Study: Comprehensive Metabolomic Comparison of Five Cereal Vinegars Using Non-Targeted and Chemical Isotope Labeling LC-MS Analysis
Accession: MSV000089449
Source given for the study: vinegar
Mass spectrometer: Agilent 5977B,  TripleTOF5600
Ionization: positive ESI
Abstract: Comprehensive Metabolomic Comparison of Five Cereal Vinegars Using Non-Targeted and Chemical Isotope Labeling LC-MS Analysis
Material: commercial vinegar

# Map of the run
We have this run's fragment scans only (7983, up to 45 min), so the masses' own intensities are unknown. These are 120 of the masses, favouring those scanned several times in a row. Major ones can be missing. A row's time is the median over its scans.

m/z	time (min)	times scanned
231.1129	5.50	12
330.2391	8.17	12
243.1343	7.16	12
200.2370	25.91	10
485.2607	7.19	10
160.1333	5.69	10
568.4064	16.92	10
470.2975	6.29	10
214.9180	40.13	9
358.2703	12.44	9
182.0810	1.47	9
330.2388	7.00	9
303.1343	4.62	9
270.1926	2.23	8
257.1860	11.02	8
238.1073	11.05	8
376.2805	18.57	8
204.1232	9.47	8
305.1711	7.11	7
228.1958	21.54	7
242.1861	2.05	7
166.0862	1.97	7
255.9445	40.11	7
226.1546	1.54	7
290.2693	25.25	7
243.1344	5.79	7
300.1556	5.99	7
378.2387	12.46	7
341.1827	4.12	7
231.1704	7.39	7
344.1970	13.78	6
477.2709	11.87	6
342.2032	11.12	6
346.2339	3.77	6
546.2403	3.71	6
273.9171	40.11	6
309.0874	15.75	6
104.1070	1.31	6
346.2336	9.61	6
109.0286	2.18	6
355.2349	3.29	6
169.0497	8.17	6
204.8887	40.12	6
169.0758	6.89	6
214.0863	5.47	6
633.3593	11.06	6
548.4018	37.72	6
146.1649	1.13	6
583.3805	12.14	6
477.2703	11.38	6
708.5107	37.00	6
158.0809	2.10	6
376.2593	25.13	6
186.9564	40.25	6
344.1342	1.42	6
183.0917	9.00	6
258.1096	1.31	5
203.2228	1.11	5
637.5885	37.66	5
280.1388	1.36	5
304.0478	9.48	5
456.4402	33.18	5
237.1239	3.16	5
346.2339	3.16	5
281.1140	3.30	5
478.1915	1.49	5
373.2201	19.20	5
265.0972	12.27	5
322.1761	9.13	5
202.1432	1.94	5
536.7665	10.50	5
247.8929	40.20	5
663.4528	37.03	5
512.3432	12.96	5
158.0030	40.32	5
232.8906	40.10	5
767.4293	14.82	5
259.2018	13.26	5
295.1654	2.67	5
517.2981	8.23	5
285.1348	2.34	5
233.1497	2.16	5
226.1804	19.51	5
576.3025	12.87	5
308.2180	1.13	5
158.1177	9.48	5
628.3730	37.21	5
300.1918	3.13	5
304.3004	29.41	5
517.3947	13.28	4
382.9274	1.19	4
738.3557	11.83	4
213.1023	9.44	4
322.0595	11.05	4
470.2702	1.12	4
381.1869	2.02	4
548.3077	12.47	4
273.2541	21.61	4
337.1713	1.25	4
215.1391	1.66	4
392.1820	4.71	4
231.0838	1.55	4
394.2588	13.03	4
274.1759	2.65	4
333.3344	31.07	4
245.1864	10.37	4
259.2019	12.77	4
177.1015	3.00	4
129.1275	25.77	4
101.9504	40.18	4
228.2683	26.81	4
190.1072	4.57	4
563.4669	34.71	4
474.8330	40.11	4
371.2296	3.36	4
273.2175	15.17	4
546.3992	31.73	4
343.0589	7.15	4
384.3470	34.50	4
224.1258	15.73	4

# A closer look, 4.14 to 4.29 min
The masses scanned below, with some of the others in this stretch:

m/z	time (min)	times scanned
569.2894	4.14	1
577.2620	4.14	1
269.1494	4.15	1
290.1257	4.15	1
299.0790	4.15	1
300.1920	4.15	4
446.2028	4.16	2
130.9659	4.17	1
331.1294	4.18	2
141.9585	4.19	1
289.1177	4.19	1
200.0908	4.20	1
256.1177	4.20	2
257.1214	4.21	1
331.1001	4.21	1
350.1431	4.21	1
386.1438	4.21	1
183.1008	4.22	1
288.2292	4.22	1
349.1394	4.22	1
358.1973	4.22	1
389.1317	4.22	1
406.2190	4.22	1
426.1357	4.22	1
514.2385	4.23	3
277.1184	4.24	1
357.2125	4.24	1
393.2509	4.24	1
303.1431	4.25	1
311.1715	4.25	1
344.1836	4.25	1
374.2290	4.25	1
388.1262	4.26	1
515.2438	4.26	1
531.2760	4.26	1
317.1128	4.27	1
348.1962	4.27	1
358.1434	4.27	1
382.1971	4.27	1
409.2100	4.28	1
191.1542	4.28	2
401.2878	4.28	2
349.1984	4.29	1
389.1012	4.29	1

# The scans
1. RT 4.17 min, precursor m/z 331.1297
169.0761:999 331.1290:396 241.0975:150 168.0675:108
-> Best ion formula, uncertain: C17H19N2O5+. This ion alone may not settle the call. Estimated probability 0.86.
Peaks: 168.0675: C11H8N2+•; 169.0761: C11H9N2+; 241.0975: C14H13N2O2+ loss of C3H6O3; 331.1290: C17H19N2O5+ (precursor)

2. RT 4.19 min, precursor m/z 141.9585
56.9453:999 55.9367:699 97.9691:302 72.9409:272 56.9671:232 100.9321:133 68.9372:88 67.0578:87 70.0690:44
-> Reads as inorganic or metal-containing ion. Estimated probability 0.80.

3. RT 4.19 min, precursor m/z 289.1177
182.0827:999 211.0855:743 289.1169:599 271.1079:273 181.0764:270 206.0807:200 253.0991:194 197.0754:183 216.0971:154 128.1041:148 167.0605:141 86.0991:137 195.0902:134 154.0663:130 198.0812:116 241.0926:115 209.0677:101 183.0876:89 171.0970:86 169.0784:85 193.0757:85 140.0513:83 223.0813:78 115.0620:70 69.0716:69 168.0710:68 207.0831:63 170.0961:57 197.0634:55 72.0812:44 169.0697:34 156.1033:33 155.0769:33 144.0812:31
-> Likely formula C15H16N2O4 ([M+H]+, ion C15H17N2O4+). Estimated probability 0.96.
Peaks: 72.0812: C4H10N+; 154.0663: C11H8N+; 167.0605: C11H7N2+; 170.0961: C12H12N+; 181.0764: C12H9N2+; 182.0827: C9H12NO3+; 193.0757: C13H9N2+; 195.0902: C10H13NO3+•; 206.0807: C11H12NO3+ loss of C4H5NO; 209.0677: C10H11NO4+•; 211.0855: C13H11N2O+ loss of C2H6O3; 253.0991: C15H13N2O2+ loss of 2 H2O; 271.1079: C15H15N2O3+ loss of H2O; 289.1169: C15H17N2O4+ (precursor)
Possible structures for C15H16N2O4 [M+H]+ (probability): OCC(O)C(O)C(O)c1nccc2c1[nH]c1ccccc12 (in silico), p=15%; something else, p=85%

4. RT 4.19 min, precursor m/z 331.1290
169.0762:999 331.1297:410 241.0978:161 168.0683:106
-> Composition C17H19N2O5+; not identified further. This ion alone may not settle the call. Estimated probability 0.94.
Peaks: 168.0683: C11H8N2+•; 169.0762: C11H9N2+; 241.0978: C14H13N2O2+ loss of C3H6O3; 331.1297: C17H19N2O5+ (precursor)

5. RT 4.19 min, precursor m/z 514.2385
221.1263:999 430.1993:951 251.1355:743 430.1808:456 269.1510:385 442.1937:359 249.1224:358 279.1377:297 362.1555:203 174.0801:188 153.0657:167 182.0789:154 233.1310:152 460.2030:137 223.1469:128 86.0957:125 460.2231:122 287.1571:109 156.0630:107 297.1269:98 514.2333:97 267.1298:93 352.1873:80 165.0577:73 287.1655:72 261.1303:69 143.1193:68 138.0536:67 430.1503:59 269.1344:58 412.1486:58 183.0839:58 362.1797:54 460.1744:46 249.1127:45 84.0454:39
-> By mass alone: 143.1193 C7H15N2O+, 86.0957 C5H12N+. Formula: undetermined. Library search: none.

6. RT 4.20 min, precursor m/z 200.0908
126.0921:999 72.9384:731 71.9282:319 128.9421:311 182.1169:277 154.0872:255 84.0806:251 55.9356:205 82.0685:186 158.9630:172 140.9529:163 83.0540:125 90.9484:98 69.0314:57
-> Best ion formula, uncertain: C9H14NO4+.

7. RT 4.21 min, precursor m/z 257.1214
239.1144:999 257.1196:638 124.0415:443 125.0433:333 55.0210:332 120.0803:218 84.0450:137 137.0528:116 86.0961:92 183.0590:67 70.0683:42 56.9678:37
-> Likely formula C12H17NO5 ([M+H]+, ion C12H18NO5+). What was isolated is the M+1 isotope of that ion. Estimated probability 0.78.

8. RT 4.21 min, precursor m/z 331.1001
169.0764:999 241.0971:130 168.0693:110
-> Candidate ion formulas, none certain: C17H17FN2O2P+ 0.81. If right, neutral C17H16FN2O2P, [M+H]+. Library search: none.

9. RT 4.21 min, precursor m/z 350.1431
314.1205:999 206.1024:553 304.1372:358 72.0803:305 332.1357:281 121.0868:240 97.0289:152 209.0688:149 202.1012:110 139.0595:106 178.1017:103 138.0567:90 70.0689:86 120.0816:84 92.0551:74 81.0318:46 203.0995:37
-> Composition C17H21N2O6+; not identified further. What was isolated is the M+1 isotope of that ion. Estimated probability 0.90.

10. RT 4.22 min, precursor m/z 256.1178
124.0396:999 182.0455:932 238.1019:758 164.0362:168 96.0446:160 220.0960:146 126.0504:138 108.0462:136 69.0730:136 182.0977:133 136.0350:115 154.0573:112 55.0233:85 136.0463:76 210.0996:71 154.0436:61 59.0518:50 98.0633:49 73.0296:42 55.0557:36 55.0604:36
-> Best ion formula, uncertain: C12H18NO5+. A better scan would help confirm this. Estimated probability 0.84.
Peaks: 73.0296: C3H5O2+; 96.0446: C5H6NO+; 124.0396: C6H6NO2+; 182.0455: C8H8NO4+ loss of C4H10O; 220.0960: C12H14NO3+ loss of 2 H2O
Possible structures for C12H17NO5 [M+H]+ (probability): Rubrobramide, CC(C)CC12NC(=O)C3(O)C(=O)CC(C)(OC13)O2, p=9%; CCC(C)C12NC(=O)C3(O)C(=O)CC(C)(OC31)O2, p=6%; O=C(O)C1CC(C(=O)O)C1C(=O)NCC1CCC1, p=3%; something else, p=82%

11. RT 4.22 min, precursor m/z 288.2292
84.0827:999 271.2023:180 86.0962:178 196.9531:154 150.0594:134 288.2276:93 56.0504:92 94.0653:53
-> Likely formula C14H29N3O3 ([M+H]+, ion C14H30N3O3+). Much of the strong signal is not assigned to this ion.

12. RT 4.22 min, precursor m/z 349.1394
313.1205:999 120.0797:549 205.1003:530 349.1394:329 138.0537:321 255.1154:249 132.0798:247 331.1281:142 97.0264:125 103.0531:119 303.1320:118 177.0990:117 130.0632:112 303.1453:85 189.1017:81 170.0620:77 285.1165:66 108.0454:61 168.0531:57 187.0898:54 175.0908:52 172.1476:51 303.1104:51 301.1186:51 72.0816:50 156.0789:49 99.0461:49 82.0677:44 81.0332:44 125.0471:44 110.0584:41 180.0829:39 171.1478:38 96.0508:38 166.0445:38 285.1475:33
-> Composition C17H21N2O6+; not identified further. Estimated probability 0.99.
Peaks: 72.0816: C4H10N+; 81.0332: C5H5O+; 108.0454: C6H6NO+; 132.0798: C9H10N+; 189.1017: C11H13N2O+; 205.1003: C16H13+; 301.1186: C16H17N2O4+ loss of CH4O2; 313.1205: C17H17N2O4+ loss of 2 H2O; 331.1281: C17H19N2O5+ loss of H2O; 349.1394: C17H21N2O6+ (precursor)

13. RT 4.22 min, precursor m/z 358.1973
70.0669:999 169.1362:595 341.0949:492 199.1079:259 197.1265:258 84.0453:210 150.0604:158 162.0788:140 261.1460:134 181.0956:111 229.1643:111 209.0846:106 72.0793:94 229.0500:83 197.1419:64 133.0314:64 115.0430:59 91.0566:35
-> Best ion formula, uncertain: C16H28N3O6+. Much of the strong signal is not assigned to this ion.

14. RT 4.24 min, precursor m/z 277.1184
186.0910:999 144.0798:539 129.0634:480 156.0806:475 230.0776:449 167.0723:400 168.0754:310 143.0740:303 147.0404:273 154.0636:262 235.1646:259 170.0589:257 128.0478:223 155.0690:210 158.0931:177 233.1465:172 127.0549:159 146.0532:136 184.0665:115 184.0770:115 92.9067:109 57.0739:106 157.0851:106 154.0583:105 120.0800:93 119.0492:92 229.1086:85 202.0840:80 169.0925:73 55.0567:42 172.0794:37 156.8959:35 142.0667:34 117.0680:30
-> Likely formula C14H16N2O4 ([M+H]+, ion C14H17N2O4+). Estimated probability 0.81.
Peaks: 119.0492: C8H7O+; 120.0800: C8H10N+; 127.0549: C10H7+; 143.0740: C10H9N+•; 144.0798: C10H10N+; 147.0404: C4H7N2O4+; 154.0636: C8H10O3+•; 156.0806: C11H10N+; 167.0723: C12H9N+•; 170.0589: C8H10O4+•; 184.0770: C12H10NO+ loss of C2H7NO3; 186.0910: C12H12NO+ loss of C2H5NO3

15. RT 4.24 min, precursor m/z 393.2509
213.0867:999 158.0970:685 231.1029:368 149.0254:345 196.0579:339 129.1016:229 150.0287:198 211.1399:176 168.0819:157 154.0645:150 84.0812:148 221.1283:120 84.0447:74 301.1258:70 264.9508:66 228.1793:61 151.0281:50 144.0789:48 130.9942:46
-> By mass alone: 158.0970 C11H12N+, 84.0812 C5H10N+, 84.0447 C4H6NO+. Formula: undetermined. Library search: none.

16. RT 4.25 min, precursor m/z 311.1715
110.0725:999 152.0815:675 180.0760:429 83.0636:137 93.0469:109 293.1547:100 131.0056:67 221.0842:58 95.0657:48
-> Likely formula C14H22N4O4 ([M+H]+, ion C14H23N4O4+). Estimated probability 0.98. Likely class: Carboxylic acids and derivatives.
Peaks: 152.0815: C7H10N3O+; 180.0760: C8H10N3O2+

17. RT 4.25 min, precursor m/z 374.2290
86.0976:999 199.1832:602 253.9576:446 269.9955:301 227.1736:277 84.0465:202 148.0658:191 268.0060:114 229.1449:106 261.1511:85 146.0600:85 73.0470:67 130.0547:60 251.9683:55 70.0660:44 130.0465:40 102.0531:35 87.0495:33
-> Composition C17H32N3O6+; not identified further. A better scan would help confirm this. Much of the strong signal is not assigned to this ion.

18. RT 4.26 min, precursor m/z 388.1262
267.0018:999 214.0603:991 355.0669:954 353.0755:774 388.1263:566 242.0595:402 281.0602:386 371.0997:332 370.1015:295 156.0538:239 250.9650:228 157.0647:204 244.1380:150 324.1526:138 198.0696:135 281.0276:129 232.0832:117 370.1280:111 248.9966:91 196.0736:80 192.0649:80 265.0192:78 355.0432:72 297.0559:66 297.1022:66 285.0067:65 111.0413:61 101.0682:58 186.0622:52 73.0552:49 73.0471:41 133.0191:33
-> Reads as siloxane background ion. Estimated probability 0.61.

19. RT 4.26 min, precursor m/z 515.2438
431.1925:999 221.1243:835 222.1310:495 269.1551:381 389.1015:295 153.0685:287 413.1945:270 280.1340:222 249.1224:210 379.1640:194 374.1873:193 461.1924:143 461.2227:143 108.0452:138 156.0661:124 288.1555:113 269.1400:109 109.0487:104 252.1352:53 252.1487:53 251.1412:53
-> By mass alone: 109.0487 C3H9O4+, 108.0452 C6H6NO+. Formula: undetermined. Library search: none.

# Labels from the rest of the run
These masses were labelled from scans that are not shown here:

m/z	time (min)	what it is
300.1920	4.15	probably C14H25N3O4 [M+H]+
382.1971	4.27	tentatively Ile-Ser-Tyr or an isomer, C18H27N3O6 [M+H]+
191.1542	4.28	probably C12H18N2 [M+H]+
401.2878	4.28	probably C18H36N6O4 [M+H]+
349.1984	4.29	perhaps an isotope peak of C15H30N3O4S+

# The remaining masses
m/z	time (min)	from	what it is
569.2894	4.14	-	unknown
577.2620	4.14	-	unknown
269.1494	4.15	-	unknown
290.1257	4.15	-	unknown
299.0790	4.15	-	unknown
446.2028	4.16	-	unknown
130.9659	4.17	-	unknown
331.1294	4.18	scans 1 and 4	tentatively C17H19N2O5+
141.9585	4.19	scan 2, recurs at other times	probably an inorganic or metal-containing ion (perhaps background, or a peak's tail)
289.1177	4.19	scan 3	probably C15H16N2O4 [M+H]+
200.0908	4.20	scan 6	tentatively C9H14NO4+
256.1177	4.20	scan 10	tentatively C12H18NO5+
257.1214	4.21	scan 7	perhaps an isotope peak of C12H18NO5+
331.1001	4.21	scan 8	unknown
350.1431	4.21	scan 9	perhaps an isotope peak of C17H21N2O6+
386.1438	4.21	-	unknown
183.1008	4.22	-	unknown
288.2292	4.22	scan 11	probably C14H29N3O3 [M+H]+ (the spectrum may be mixed)
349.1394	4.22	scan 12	C17H21N2O6+
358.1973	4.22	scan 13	tentatively C16H28N3O6+ (the spectrum may be mixed)
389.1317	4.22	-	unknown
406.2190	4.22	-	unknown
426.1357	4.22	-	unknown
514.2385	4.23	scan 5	unknown
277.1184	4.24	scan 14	probably C14H16N2O4 [M+H]+
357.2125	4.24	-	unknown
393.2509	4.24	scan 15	unknown
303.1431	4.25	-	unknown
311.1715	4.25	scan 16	probably C14H22N4O4 [M+H]+
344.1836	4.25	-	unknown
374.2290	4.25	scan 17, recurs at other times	probably C17H32N3O6+ (the spectrum may be mixed) (perhaps background, or a peak's tail)
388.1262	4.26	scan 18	probably a siloxane background ion
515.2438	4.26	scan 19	unknown
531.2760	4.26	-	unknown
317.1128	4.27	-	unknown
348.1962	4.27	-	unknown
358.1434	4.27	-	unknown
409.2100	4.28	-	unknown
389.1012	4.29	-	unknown